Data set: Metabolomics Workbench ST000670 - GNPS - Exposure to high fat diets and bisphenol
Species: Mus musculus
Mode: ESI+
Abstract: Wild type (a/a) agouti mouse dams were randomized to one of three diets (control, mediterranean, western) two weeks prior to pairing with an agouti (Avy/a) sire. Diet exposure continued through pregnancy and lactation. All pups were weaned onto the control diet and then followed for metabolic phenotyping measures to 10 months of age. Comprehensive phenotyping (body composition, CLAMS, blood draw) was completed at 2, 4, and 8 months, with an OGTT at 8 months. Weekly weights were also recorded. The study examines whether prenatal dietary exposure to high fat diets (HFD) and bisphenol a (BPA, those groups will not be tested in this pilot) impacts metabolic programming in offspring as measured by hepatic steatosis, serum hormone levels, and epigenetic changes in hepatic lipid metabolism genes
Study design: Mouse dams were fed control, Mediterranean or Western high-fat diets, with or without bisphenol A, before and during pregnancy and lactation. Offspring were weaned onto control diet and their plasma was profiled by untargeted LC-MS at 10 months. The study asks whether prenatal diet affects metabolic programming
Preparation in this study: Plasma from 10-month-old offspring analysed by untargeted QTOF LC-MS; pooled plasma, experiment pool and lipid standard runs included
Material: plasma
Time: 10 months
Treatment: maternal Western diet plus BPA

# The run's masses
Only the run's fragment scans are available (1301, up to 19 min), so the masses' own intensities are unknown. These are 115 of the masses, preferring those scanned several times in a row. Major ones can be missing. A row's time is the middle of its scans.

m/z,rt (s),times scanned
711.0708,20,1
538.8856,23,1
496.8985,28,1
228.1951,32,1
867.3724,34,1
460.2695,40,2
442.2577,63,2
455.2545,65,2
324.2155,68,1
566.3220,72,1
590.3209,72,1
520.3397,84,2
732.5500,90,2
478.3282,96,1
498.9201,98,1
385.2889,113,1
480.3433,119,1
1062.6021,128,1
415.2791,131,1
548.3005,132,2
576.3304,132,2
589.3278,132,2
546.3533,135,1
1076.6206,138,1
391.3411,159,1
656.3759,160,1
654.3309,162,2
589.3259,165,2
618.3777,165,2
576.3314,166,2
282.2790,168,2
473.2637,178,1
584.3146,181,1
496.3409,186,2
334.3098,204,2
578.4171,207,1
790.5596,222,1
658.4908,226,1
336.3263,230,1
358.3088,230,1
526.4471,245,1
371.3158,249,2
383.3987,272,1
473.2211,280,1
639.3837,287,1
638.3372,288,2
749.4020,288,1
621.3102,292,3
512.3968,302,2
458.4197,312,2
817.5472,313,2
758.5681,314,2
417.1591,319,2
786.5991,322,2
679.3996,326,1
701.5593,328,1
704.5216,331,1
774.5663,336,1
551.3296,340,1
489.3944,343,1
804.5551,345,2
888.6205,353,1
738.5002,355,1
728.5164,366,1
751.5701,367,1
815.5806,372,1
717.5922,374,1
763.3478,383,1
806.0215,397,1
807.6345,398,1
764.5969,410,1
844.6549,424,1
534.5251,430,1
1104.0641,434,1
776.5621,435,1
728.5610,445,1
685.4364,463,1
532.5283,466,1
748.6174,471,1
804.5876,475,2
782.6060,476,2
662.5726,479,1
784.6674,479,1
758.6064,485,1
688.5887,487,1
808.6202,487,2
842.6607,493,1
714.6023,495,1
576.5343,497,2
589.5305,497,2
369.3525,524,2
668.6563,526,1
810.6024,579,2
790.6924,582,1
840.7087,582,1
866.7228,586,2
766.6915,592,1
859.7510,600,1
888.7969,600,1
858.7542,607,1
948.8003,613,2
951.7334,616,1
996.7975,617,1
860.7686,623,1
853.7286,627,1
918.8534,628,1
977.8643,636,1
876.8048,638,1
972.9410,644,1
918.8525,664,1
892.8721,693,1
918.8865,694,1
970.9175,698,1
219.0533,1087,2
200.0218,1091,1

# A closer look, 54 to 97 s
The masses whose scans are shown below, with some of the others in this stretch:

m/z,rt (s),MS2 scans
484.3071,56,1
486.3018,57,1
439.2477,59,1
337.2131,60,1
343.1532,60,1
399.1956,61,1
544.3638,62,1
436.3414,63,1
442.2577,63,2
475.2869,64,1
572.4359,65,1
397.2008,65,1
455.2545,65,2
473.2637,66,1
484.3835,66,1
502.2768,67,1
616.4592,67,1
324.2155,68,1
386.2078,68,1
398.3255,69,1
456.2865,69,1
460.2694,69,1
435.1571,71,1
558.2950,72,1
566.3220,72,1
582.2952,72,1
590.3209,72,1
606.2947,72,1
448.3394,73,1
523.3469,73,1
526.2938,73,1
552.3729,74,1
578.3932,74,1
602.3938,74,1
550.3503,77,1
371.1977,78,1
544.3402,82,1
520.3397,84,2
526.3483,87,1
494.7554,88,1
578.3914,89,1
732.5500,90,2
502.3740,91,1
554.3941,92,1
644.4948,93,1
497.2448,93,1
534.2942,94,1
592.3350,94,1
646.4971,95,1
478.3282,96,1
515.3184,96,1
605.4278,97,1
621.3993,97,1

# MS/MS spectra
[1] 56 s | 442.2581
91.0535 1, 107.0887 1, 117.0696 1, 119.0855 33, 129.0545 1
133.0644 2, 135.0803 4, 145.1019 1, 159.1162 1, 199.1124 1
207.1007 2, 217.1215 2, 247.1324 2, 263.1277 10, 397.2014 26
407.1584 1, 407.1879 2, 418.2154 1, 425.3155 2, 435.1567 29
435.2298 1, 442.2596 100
Tentative composition C26H36NO5+.
Peaks:
- 119.0855 = C9H11+
- 133.0644 = C9H9O+
- 135.0803 = C9H11O+
- 207.1007 = C12H15O3+
- 217.1215 = C14H17O2+
- 247.1324 = C15H19O3+
- 263.1277 = C15H19O4+
- 397.2014 = C24H29O5+
- 442.2596 = C26H36NO5+ (precursor)

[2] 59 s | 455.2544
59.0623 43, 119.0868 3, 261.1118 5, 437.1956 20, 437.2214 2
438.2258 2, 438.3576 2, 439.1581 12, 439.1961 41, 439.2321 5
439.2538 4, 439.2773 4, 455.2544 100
Tentative composition C26H35N2O5+. This ion alone may not settle the call.

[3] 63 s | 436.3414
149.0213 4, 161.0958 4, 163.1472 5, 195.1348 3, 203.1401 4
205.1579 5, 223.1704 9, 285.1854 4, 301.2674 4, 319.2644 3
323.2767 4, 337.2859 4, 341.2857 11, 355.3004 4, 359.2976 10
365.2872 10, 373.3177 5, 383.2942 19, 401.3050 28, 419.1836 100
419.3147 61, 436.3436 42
Tentative composition C26H46NO4+.
Peaks:
- 163.1472 = C12H19+
- 205.1579 = C14H21O+
- 223.1704 = C14H23O2+
- 341.2857 = C24H37O+
- 383.2942 = C26H39O2+
- 401.3050 = C26H41O3+
- 419.3147 = C26H43O4+
- 436.3436 = C26H46NO4+ (precursor)
Ranked candidates for C26H42O4 [M+NH4]+:
- CCC1C(=O)C2C3CCC(C(C)CCC(=O)O)C3(C)CCC2C2(C)CCC(O)CC12 (6%)
- CC(=O)OC1CCC2(C)C(CCC3C2CCC2(C)C(C(C)CCC(=O)O)CCC32)C1 (5%)
- none of these (89%)

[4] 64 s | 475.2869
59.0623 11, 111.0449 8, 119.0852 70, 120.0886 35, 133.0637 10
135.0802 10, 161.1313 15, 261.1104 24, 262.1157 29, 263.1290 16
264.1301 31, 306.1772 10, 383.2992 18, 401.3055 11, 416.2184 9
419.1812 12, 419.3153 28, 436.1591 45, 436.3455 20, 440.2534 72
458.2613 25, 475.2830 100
Mass differences fit NH3 to 458.2613. Low-mass fragments fit 119.0852 C9H11+, 111.0449 C6H7O2+. No formula scored well. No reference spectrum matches.

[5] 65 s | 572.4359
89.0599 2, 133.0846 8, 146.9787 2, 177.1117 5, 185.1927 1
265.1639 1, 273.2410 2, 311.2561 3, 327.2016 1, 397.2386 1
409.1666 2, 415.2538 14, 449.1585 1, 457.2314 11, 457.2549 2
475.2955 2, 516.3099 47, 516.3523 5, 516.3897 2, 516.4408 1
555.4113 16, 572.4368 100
Tentative composition C28H62NO10+. A better scan would help confirm this.

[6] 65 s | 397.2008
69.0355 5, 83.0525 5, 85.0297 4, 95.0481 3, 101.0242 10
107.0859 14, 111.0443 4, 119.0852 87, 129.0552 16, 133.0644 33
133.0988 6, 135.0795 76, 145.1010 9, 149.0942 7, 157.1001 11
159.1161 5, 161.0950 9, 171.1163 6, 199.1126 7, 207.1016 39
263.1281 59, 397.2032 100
Tentative composition C24H29O5+.
Peaks:
- 101.0242 = C4H5O3+
- 107.0859 = C8H11+
- 111.0443 = C6H7O2+
- 119.0852 = C9H11+
- 129.0552 = C6H9O3+
- 133.0644 = C9H9O+
- 135.0795 = C9H11O+
- 145.1010 = C11H13+
- 159.1161 = C12H15+
- 171.1163 = C13H15+
- 199.1126 = C14H15O+
- 207.1016 = C12H15O3+
- 263.1281 = C15H19O4+
- 397.2032 = C24H29O5+ (precursor)
Ranked candidates for C24H30O6 [M+H-H2O]+:
- Dimethyldibenzylidene sorbitol, Cc1ccc(C2OC3COC(c4ccc(C)c(C)c4)OC3C(C(O)CO)O2)cc1C (10%)
- Cc1cc(C)cc(C2OC3COC(c4cc(C)cc(C)c4)OC3C(C(O)CO)O2)c1 (3%)
- none of these (87%)

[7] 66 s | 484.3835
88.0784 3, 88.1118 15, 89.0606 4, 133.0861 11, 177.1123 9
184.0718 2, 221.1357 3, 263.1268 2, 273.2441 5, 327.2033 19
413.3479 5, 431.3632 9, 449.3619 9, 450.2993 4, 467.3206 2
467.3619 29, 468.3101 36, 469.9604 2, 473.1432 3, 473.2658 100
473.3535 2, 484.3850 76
Tentative composition C24H54NO8+. A better scan would help confirm this.

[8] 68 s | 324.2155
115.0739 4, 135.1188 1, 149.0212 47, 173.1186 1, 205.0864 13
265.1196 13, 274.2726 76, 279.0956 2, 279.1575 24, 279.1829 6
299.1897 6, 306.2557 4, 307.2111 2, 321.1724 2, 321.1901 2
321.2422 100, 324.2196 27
Composition C18H30NO4+; not identified further. A better scan would help confirm this. Some main peaks are unassigned, so the spectrum may be mixed.

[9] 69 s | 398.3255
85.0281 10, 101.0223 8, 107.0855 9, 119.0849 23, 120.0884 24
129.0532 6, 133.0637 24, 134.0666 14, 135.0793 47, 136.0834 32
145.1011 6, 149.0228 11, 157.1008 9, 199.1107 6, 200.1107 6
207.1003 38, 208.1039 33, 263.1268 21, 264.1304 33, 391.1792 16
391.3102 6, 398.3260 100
Tentative composition C23H44NO4+.

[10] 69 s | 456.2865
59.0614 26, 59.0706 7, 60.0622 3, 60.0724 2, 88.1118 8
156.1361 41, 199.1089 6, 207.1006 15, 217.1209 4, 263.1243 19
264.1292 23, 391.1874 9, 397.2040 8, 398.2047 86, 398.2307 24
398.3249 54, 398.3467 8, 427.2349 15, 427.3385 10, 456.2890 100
Low-mass fragments fit 88.1118 C5H14N+, 59.0614 C2H7N2+. No formula scored well. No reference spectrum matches.

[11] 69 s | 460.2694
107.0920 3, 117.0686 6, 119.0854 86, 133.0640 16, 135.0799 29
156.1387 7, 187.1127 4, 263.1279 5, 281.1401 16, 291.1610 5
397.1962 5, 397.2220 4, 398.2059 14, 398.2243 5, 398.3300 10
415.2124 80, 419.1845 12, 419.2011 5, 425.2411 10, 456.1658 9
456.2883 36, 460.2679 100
Tentative composition C26H38NO6+.
Peaks:
- 119.0854 = C9H11+
- 133.0640 = C9H9O+
- 135.0799 = C9H11O+
- 156.1387 = C9H18NO+
- 187.1127 = C13H15O+
- 263.1279 = C15H19O4+
- 281.1401 = C15H21O5+
- 291.1610 = C17H23O4+
- 415.2124 = C24H31O6+
- 460.2679 = C26H38NO6+ (precursor)

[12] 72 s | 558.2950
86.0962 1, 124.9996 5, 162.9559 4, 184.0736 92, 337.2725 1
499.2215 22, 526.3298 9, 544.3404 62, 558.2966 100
Tentatively the lipid LPC 18:2 (C26H50NO7P, [M+K]+).
Peaks:
- 162.9559 = C2H5KO4P+
- 499.2215 = C23H41KO7P+
- 558.2966 = C26H50KNO7P+ (precursor)

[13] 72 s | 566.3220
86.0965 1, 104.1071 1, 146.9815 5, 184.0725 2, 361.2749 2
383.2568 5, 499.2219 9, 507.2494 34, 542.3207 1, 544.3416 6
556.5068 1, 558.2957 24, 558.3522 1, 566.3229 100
C28H50NNaO7P+; most likely C28H50NO7P as [M+Na]+. No structure assigned.
Peaks:
- 146.9815 = C2H5NaO4P+
- 361.2749 = C23H37O3+
- 507.2494 = C25H41NaO7P+
- 566.3229 = C28H50NNaO7P+ (precursor)

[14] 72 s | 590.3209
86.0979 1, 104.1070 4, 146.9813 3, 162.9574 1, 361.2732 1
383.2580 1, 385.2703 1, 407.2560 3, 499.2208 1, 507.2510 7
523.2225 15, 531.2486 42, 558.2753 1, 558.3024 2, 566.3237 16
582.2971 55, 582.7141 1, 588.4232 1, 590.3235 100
Tentative composition C30H50NNaO7P+.

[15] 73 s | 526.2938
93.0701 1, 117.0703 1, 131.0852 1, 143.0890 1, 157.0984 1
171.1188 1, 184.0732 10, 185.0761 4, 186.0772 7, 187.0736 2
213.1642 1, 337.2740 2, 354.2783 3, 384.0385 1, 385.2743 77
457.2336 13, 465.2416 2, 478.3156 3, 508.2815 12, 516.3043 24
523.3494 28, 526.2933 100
Composition C27H45NO7P+; not identified further.
Peaks:
- 184.0732 = C5H15NO4P+
- 186.0772 = C8H12NO4+
- 385.2743 = C25H37O3+
- 457.2336 = C23H38O7P+
- 508.2815 = C27H43NO6P+
- 526.2933 = C27H45NO7P+ (precursor)

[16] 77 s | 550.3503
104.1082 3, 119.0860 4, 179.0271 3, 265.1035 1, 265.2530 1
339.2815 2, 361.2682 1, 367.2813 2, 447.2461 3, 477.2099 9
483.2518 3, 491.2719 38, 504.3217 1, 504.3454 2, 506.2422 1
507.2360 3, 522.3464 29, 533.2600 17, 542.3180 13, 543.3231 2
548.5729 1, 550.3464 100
Low-mass fragments fit 119.0860 C9H11+, 104.1082 C5H14NO+. No formula scored well. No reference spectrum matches.

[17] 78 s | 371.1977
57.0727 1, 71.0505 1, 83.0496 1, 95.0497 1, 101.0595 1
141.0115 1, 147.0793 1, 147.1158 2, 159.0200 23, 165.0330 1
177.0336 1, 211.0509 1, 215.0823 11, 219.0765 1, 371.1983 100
Likely metal adduct ion.

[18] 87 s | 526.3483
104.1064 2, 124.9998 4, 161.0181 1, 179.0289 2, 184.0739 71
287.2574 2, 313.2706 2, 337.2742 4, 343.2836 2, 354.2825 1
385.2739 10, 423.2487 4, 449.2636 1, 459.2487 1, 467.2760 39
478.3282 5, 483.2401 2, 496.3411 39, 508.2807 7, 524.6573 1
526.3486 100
Mass differences fit C3H9N to 467.2760. Candidate ion formulas, none certain: C27H48N3O7+ 0.10. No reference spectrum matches.

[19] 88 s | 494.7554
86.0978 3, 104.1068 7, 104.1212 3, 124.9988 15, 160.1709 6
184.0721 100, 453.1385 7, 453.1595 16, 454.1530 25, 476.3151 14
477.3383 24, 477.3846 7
Low-mass fragments fit 160.1709 C9H22NO+, 104.1068 C5H14NO+. No formula scored well. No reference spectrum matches.

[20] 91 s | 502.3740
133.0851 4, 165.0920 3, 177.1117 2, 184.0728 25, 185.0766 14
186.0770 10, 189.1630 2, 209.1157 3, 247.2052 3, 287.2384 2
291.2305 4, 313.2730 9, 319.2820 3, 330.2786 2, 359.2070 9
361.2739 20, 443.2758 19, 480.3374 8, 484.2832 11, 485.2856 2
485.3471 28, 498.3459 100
Tentative composition C27H52NO7+. A better scan would help confirm this.

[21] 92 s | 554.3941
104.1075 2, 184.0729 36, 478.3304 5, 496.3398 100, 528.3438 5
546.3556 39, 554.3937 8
Tentative composition C26H57N3O7P+. A better scan would help confirm this.
Peaks:
- 478.3304 = C24H49NO6P+
- 496.3398 = C24H51NO7P+
- 554.3937 = C26H57N3O7P+ (precursor)

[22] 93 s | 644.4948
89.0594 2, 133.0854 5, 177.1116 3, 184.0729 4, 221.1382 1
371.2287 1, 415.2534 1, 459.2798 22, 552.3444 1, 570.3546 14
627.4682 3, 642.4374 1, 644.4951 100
C32H70NO11+; most likely C32H66O11 as [M+NH4]+. No structure assigned. Class: Organooxygen compounds.
Peaks:
- 89.0594 = C4H9O2+
- 133.0854 = C6H13O3+
- 177.1116 = C8H17O4+
- 221.1382 = C10H21O5+
- 415.2534 = C18H39O10+
- 459.2798 = C20H43O11+
- 627.4682 = C32H67O11+
- 644.4951 = C32H70NO11+ (precursor)
Ranked candidates for C32H66O11 [M+NH4]+:
- CCCCCCCCCCCCOCCOCCOCCOCCOCCOCCOCCOCCOCCOCCO (30%)
- CCCCCCCCCCC(C)OCCOCCOCCOCCOCCOCCOCCOCCOCCOCCO (in silico) (3%)
- CC(C)CC(C)CC(CC(C)C)OCCOCCOCCOCCOCCOCCOCCOCCOCCOCCO (3%)
- none of these (64%)

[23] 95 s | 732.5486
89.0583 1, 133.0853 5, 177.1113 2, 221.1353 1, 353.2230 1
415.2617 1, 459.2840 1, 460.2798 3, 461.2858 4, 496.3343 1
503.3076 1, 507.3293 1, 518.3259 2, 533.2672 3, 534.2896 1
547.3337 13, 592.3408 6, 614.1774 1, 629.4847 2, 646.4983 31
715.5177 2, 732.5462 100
Tentative composition C36H78NO13+.

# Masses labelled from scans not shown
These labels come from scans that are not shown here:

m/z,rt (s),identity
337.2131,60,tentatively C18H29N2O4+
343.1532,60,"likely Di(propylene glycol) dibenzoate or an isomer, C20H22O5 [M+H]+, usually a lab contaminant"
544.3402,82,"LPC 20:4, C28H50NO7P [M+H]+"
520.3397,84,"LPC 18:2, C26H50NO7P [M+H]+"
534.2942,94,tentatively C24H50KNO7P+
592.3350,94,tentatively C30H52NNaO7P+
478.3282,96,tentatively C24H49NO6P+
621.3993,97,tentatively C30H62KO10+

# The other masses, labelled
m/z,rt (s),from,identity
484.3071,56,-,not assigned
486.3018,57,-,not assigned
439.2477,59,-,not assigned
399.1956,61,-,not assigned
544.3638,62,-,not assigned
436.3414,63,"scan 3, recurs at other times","tentatively C26H46NO4+ (perhaps background, or a peak's tail)"
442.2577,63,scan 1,tentatively C26H36NO5+
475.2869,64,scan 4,not assigned
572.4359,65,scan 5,tentatively C28H62NO10+
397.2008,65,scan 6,tentatively C24H29O5+
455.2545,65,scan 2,tentatively C26H35N2O5+
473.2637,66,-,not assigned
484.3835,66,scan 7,tentatively C24H54NO8+
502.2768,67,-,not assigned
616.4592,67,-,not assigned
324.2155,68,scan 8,probably C18H30NO4+ (the spectrum may be mixed)
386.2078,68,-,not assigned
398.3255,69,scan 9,tentatively C23H44NO4+
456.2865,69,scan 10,not assigned
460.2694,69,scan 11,tentatively C26H38NO6+
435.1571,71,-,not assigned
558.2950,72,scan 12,"tentatively LPC 18:2, C26H50NO7P [M+K]+"
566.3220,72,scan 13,probably C28H50NO7P [M+Na]+
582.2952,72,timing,probably [M+K]+ of the molecule that gives 566.3220 (C28H50NO7P)
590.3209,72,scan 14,tentatively C30H50NNaO7P+
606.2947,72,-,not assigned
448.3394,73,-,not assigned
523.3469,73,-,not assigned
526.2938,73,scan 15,C27H45NO7P+
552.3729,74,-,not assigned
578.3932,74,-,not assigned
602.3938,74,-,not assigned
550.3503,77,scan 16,not assigned
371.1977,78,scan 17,probably a metal adduct ion
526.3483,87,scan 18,not assigned
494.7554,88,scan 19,not assigned
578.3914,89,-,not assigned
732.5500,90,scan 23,tentatively C36H78NO13+
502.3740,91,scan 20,tentatively C27H52NO7+
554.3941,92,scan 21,tentatively C26H57N3O7P+
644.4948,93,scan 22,probably C32H66O11 [M+NH4]+
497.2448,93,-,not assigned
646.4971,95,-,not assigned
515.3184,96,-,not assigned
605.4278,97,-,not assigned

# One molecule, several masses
- At 72 s, 2 masses probably come from one molecule, C28H50NO7P: 566.3220 [M+Na]+ and 582.2952 [M+K]+.